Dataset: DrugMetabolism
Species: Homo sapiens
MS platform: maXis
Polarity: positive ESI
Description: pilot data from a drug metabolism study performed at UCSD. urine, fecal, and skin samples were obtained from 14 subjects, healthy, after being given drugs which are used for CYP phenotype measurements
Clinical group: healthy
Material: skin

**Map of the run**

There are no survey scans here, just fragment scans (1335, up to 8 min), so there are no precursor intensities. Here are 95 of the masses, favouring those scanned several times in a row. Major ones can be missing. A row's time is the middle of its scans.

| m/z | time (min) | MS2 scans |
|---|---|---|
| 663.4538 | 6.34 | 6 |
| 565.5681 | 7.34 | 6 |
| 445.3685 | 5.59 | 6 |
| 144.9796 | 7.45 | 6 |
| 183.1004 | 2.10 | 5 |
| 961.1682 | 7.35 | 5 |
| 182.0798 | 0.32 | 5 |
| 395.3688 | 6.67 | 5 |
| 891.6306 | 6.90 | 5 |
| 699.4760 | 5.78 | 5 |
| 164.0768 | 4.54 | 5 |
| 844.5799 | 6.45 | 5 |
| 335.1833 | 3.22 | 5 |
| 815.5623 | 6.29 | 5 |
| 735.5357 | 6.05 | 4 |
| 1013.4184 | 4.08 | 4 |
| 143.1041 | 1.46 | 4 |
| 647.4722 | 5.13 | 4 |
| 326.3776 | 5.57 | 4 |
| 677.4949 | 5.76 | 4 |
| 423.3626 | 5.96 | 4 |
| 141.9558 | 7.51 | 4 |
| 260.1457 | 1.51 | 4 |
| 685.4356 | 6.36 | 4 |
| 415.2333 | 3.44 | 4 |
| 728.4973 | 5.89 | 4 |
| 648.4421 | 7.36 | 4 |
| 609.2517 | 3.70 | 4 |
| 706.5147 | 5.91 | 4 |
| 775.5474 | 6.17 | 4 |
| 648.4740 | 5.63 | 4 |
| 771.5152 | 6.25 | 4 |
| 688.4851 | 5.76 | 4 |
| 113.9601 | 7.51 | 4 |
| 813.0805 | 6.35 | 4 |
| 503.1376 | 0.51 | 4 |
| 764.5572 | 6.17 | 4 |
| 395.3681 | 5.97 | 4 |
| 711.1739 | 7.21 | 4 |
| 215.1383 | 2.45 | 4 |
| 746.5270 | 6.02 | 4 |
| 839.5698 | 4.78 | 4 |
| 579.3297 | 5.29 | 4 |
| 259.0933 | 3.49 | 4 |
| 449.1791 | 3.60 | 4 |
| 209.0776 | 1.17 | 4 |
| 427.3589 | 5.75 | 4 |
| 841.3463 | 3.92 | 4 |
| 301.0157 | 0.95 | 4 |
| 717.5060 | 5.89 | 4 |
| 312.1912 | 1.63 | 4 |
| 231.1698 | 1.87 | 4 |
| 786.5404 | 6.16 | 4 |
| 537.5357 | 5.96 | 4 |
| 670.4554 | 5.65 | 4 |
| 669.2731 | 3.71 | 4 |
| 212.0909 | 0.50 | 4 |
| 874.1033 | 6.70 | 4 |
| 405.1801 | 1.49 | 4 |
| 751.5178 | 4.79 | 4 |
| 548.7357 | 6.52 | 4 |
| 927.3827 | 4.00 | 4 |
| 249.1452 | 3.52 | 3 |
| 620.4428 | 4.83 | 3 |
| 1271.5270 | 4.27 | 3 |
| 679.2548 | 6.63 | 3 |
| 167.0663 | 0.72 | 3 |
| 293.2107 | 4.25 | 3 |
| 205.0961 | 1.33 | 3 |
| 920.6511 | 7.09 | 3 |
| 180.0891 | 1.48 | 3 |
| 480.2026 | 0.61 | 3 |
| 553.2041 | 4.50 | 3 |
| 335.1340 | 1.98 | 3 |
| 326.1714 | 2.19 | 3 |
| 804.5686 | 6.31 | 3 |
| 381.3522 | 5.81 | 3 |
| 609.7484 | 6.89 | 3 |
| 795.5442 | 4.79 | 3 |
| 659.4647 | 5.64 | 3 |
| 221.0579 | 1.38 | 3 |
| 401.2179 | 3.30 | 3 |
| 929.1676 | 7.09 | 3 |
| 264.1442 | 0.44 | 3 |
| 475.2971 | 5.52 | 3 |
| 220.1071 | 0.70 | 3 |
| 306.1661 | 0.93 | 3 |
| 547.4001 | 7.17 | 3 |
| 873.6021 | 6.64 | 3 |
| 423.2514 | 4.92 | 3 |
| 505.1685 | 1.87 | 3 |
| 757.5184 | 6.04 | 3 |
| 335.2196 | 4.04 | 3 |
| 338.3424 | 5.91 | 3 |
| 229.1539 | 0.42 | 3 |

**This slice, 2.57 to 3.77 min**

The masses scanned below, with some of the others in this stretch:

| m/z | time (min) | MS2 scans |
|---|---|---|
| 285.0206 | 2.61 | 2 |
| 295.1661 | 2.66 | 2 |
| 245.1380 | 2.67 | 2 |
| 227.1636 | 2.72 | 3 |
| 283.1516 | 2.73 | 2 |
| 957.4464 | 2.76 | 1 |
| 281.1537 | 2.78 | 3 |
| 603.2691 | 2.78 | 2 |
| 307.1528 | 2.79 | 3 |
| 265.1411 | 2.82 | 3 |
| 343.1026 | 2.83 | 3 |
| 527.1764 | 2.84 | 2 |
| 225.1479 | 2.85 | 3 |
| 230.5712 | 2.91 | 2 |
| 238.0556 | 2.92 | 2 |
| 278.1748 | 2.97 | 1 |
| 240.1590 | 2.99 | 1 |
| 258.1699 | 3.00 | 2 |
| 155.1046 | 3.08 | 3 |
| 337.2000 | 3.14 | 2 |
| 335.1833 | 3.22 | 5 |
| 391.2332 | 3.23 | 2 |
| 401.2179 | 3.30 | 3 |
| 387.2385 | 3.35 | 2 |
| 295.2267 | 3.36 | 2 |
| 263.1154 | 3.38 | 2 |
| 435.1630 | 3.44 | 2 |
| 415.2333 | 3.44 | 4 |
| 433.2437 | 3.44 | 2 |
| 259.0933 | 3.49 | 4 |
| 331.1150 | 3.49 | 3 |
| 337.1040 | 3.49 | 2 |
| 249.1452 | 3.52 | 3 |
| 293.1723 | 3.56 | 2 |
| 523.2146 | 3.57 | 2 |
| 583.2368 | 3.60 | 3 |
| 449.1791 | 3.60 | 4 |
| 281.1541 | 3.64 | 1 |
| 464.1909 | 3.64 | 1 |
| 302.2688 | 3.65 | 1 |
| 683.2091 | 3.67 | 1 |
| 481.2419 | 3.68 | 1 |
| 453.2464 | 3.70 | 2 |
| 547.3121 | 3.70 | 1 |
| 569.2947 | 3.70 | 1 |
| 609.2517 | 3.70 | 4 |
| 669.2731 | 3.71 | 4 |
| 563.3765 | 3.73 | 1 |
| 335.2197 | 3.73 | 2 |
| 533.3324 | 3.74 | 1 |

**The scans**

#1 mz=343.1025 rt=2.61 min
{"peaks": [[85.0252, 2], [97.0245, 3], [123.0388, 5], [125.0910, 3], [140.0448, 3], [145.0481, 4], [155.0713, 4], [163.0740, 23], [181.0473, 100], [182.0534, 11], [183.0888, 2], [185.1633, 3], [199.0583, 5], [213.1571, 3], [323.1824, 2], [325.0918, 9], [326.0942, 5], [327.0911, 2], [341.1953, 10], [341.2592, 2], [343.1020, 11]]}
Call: Ion formula C15H19O9+; adduct and structure open.
Assigned peaks:
343.1020 C15H19O9+ (precursor)
325.0918 C15H17O8+ (loss of H2O)
199.0583 C9H11O5+
181.0473 C9H9O4+
163.0740 C10H11O2+
155.0713 C8H11O3+
145.0481 C6H9O4+

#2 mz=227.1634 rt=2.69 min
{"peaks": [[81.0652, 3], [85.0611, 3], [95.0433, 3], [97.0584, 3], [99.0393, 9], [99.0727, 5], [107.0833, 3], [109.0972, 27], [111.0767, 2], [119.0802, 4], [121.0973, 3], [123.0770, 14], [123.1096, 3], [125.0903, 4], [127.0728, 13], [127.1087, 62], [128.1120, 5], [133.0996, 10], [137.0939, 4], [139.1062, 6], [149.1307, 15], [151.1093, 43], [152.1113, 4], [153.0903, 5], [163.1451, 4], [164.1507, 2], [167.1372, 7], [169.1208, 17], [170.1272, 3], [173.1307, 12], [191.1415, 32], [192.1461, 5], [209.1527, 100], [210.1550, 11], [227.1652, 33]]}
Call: Ion C13H23O3+, likely [M+H]+ of C13H22O3; structure open.
Assigned peaks:
227.1652 C13H23O3+ (precursor)
209.1527 C13H21O2+ (loss of H2O)
191.1415 C13H19O+ (loss of 2 H2O)
173.1307 C13H17+ (loss of 3 H2O)
169.1208 C10H17O2+ (loss of C3H6O)
153.0903 C9H13O2+ (loss of C4H10O)
149.1307 C11H17+ (loss of C2H6O3)
137.0939 C9H13O+ (loss of C4H10O2)
133.0996 C10H13+

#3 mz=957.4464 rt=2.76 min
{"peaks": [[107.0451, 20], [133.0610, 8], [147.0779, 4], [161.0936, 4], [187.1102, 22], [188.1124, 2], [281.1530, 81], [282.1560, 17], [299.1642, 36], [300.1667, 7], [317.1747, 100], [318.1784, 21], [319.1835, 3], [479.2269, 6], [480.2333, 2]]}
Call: Ion formula C50H69O18+; adduct and structure open.
Assigned peaks:
317.1747 C19H25O4+
299.1642 C19H23O3+
281.1530 C19H21O2+
187.1102 C13H15O+

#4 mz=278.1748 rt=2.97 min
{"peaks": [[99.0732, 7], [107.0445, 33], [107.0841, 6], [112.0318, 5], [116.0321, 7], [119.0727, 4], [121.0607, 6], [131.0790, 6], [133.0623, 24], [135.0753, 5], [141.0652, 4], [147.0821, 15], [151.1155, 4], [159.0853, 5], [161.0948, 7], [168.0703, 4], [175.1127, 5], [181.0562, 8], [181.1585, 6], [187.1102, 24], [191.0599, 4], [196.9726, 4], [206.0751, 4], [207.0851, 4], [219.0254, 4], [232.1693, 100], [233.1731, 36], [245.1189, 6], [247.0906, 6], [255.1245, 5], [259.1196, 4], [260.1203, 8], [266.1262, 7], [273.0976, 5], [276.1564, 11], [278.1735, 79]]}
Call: Ion C16H24NO3+, likely [M+H]+ of C16H23NO3; structure open.
Assigned peaks:
278.1735 C16H24NO3+ (precursor)
232.1693 C15H22NO+ (loss of CH2O2)
187.1102 C13H15O+ (loss of C3H9NO2)
181.1585 C12H21O+ (loss of C4H3NO2)
175.1127 C12H15O+
161.0948 C11H13O+
116.0321 C4H6NO3+
107.0841 C8H11+

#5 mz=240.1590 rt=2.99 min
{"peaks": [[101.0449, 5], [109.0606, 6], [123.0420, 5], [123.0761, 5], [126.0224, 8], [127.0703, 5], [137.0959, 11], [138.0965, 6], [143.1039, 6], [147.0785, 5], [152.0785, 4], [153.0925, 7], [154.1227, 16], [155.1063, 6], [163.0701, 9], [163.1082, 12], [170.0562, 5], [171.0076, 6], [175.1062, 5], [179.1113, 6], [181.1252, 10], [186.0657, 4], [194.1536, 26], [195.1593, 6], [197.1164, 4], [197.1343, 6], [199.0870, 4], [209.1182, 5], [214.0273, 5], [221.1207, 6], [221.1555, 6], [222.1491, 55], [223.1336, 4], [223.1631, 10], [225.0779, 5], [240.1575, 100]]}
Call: Ion formula C13H22NO3+; adduct and structure open.
Assigned peaks:
240.1575 C13H22NO3+ (precursor)
223.1336 C13H19O3+ (loss of NH3)
222.1491 C13H20NO2+ (loss of H2O)
209.1182 C12H17O3+ (loss of CH5N)
197.1164 C11H17O3+ (loss of C2H5N)
194.1536 C12H20NO+ (loss of CH2O2)
155.1063 C9H15O2+ (loss of C4H7NO)
154.1227 C9H16NO+ (loss of C4H6O2)
147.0785 C10H11O+
137.0959 C9H13O+
123.0420 C7H7O2+

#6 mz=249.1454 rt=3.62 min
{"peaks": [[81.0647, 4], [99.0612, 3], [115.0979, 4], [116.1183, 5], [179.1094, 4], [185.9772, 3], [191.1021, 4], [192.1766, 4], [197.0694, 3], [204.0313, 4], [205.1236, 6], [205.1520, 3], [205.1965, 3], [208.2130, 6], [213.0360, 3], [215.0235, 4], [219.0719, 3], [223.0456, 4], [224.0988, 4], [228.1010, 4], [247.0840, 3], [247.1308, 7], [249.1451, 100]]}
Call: Ion formula probably C13H22NaO3+. This ion alone may not settle the call.

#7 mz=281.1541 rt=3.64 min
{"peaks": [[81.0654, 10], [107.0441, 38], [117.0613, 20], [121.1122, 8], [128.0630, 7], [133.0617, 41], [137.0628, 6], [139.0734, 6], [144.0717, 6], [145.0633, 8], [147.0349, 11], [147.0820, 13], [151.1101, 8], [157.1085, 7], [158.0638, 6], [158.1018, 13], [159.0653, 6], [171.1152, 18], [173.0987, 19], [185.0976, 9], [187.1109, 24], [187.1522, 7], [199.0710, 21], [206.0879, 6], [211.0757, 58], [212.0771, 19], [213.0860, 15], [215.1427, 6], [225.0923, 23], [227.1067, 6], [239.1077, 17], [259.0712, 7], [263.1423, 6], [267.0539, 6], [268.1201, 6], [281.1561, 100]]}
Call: Precursor loses H2O to 263.1423, C3H6 to 239.1077, C4H8 to 225.0923. Formula: undetermined. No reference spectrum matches.

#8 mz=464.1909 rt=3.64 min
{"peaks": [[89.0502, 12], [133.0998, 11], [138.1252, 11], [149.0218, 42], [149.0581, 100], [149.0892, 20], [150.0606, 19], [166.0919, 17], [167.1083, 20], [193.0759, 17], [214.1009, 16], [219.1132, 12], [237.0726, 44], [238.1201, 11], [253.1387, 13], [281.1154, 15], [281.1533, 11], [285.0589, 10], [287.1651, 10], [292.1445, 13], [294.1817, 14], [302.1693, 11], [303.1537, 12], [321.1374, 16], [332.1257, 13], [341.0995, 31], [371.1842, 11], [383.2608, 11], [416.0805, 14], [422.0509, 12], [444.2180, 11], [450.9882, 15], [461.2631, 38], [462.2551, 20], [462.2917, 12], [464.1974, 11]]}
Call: Ion formula probably C23H30NO9+. This ion alone may not settle the call.

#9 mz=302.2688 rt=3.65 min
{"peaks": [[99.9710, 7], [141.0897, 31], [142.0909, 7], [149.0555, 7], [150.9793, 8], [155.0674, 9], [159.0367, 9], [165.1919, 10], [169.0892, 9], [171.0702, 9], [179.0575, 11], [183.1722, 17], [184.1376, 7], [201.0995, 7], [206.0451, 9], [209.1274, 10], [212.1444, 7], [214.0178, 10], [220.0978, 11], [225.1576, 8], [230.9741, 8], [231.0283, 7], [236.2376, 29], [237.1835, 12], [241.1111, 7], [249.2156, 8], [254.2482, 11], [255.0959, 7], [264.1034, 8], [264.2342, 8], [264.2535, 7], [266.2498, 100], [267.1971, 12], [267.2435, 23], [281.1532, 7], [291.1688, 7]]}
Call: Ion formula probably C17H36NO3+. This scan alone may not settle the call.

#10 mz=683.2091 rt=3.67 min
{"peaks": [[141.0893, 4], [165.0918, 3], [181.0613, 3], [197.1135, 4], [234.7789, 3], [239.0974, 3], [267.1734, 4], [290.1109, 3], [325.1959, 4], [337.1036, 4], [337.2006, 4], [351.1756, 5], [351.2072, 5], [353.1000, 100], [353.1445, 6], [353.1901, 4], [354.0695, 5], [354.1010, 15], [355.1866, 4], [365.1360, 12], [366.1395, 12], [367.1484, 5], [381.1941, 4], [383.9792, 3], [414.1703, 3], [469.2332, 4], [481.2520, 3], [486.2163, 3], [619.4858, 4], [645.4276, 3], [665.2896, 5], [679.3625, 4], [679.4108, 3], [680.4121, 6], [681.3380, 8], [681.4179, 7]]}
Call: Ion formula probably C36H36NaO12+.
Assigned peaks:
353.1445 C14H25O10+

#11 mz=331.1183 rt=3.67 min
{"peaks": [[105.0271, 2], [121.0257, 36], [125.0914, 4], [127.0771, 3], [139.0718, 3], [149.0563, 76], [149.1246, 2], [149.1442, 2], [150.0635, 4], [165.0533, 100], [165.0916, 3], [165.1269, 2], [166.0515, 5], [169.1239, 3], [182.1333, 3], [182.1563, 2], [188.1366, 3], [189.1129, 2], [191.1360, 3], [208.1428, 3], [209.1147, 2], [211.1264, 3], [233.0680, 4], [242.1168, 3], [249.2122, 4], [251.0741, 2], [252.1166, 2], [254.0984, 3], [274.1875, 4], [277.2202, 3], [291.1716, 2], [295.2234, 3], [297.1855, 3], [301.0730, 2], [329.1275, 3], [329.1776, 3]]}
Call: Ion formula C18H19O6+; adduct and structure open. This scan alone may not settle the call. Some main peaks are unassigned, so the spectrum may be mixed.

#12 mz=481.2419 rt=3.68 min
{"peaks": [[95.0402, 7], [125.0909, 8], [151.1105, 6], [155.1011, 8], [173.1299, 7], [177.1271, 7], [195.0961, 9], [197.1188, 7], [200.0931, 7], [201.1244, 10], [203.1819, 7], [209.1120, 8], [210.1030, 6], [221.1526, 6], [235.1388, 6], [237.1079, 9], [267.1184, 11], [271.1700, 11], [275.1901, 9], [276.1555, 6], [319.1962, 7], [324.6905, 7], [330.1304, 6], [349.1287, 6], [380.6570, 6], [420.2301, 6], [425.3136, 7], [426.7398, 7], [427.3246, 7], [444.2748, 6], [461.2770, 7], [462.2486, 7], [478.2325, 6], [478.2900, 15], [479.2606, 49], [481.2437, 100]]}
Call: Ion formula probably C25H37O9+. This ion alone may not settle the call.

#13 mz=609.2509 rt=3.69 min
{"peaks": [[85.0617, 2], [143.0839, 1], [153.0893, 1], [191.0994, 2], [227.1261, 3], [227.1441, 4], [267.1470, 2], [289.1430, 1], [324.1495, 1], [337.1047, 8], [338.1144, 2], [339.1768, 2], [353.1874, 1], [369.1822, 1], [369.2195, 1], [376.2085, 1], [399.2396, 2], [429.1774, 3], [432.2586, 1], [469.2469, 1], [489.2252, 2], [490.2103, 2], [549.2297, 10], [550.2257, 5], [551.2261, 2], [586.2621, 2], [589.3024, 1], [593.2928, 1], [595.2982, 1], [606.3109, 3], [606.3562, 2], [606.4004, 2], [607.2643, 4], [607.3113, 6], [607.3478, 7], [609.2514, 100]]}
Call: Ion formula probably C28H42NaO13+. This scan alone may not settle the call.

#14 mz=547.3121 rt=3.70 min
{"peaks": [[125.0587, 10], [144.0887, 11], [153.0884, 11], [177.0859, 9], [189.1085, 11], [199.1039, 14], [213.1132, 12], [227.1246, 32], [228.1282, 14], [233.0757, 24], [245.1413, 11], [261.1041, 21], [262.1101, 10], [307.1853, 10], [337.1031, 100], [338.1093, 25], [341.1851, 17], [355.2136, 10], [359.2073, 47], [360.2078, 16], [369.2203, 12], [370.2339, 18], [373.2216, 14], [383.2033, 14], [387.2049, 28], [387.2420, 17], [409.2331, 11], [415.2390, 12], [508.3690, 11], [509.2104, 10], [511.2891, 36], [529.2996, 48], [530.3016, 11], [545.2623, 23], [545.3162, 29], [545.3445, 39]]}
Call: Precursor loses H2O to 529.2996, 2 H2O to 511.2891. Formula: undetermined. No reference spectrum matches.

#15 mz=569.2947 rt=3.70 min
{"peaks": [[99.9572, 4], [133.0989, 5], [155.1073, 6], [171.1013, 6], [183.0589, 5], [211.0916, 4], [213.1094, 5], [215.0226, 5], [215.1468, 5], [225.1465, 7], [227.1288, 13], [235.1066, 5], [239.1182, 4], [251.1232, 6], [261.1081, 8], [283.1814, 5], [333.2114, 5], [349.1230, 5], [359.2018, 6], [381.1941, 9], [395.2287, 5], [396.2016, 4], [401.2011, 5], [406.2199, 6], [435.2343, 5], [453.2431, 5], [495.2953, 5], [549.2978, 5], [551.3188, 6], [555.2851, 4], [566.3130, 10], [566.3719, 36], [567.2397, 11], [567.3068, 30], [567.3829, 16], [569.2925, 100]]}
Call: Precursor loses C2H2O3 to 495.2953. Small ions: 155.1073 C9H15O2+. Formula: undetermined. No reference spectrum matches.

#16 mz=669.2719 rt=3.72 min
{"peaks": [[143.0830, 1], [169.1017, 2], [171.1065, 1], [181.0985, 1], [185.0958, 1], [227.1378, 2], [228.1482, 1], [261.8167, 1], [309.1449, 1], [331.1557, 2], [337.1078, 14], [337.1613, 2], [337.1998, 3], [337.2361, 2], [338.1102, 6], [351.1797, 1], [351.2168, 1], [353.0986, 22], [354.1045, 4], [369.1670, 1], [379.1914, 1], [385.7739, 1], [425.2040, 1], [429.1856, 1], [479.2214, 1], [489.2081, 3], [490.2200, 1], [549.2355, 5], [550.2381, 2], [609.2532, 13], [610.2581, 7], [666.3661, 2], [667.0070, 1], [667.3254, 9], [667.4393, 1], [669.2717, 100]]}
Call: Ion formula probably C30H46NaO15+.
Assigned peaks:
669.2717 C30H46NaO15+ (precursor)
549.2355 C28H37O11+
489.2081 C24H34NaO9+
429.1856 C22H30NaO7+
369.1670 C20H26NaO5+
351.2168 C20H31O5+
227.1378 C14H20NaO+
185.0958 C13H13O+
169.1017 C13H13+

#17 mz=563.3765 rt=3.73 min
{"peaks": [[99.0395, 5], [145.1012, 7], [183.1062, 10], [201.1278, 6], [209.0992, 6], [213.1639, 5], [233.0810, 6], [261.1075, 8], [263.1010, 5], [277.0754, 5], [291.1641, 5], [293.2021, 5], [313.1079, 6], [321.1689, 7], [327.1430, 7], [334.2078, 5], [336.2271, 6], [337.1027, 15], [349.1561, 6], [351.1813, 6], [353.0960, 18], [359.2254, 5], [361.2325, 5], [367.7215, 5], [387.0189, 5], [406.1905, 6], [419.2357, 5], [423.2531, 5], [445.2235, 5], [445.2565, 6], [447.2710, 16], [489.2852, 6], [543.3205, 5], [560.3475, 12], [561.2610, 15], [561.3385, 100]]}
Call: Ion formula probably C27H56NaO10+. This ion alone may not settle the call.

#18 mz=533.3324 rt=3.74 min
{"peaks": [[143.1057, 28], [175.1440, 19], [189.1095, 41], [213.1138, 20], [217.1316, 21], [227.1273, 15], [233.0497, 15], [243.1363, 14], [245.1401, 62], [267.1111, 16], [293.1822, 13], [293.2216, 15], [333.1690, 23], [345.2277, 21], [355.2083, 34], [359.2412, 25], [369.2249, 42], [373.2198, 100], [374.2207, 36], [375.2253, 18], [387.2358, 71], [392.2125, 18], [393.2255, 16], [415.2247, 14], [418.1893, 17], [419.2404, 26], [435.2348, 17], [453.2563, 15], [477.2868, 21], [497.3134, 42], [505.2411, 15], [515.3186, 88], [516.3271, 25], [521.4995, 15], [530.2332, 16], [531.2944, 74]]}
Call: Ion C27H49O10+, likely [M+H]+ of C27H48O10; structure open. This scan alone may not settle the call.
Assigned peaks:
515.3186 C27H47O9+ (loss of H2O)
497.3134 C27H45O8+ (loss of 2 H2O)
435.2348 C24H35O7+
419.2404 C24H35O6+
387.2358 C20H35O7+
373.2198 C19H33O7+
369.2249 C20H33O6+
359.2412 C19H35O6+
355.2083 C19H31O6+
345.2277 C18H33O6+
243.1363 C16H19O2+
227.1273 C12H19O4+
189.1095 C9H17O4+
143.1057 C8H15O2+

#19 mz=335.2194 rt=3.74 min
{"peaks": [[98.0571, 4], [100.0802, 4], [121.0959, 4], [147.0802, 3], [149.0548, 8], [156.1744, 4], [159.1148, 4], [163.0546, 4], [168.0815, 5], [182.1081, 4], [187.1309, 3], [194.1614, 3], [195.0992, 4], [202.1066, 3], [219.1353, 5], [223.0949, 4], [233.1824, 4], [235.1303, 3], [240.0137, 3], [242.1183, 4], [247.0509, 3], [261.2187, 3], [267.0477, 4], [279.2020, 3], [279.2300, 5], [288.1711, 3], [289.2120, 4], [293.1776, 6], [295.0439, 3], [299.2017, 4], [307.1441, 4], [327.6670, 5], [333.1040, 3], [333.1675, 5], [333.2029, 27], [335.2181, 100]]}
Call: Ion formula probably C20H31O4+. This scan alone may not settle the call.

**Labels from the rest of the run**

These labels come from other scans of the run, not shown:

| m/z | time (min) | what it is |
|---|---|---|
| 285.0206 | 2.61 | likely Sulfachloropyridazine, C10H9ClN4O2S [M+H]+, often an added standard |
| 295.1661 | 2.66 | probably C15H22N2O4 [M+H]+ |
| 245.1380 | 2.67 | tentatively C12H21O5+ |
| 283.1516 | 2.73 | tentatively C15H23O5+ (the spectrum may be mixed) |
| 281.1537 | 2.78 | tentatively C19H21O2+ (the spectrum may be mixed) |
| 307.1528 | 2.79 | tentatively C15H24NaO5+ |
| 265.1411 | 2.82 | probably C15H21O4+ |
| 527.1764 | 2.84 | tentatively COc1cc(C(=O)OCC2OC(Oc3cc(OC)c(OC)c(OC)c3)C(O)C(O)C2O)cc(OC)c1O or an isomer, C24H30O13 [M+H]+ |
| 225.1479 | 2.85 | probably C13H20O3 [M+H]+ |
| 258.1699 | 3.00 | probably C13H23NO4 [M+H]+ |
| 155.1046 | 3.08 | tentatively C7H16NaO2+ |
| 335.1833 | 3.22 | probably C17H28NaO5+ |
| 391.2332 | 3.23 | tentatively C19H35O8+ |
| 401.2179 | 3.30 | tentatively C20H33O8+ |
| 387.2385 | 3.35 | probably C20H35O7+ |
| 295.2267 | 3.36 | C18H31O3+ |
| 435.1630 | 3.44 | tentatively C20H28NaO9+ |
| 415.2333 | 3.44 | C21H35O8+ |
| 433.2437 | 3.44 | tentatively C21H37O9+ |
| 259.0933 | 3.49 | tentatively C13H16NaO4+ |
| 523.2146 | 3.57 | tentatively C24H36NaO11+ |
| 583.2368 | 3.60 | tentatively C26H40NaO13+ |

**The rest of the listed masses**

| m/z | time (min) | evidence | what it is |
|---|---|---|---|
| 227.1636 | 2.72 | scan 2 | probably C13H22O3 [M+H]+ |
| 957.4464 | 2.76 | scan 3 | C50H69O18+ |
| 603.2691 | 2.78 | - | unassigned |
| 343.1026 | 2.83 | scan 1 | C15H19O9+ |
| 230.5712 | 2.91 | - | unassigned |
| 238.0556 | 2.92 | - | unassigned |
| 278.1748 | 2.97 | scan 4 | probably C16H23NO3 [M+H]+ |
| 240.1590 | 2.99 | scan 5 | C13H22NO3+ |
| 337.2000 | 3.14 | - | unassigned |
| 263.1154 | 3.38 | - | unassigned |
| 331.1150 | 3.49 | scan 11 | probably C18H19O6+ (the spectrum may be mixed) |
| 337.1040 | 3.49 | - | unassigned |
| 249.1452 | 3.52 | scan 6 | tentatively C13H22NaO3+ |
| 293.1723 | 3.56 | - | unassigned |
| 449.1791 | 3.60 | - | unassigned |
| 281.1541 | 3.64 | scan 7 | unassigned |
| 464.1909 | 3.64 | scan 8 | tentatively C23H30NO9+ |
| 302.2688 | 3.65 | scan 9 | tentatively C17H36NO3+ |
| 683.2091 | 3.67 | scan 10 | tentatively C36H36NaO12+ |
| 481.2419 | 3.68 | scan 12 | tentatively C25H37O9+ |
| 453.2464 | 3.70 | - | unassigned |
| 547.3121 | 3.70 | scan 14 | unassigned |
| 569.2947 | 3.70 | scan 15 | unassigned |
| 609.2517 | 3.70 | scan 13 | tentatively C28H42NaO13+ |
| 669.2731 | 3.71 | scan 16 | tentatively C30H46NaO15+ |
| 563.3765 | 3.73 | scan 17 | tentatively C27H56NaO10+ |
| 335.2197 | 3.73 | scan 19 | tentatively C20H31O4+ |
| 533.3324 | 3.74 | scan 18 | probably C27H48O10 [M+H]+ |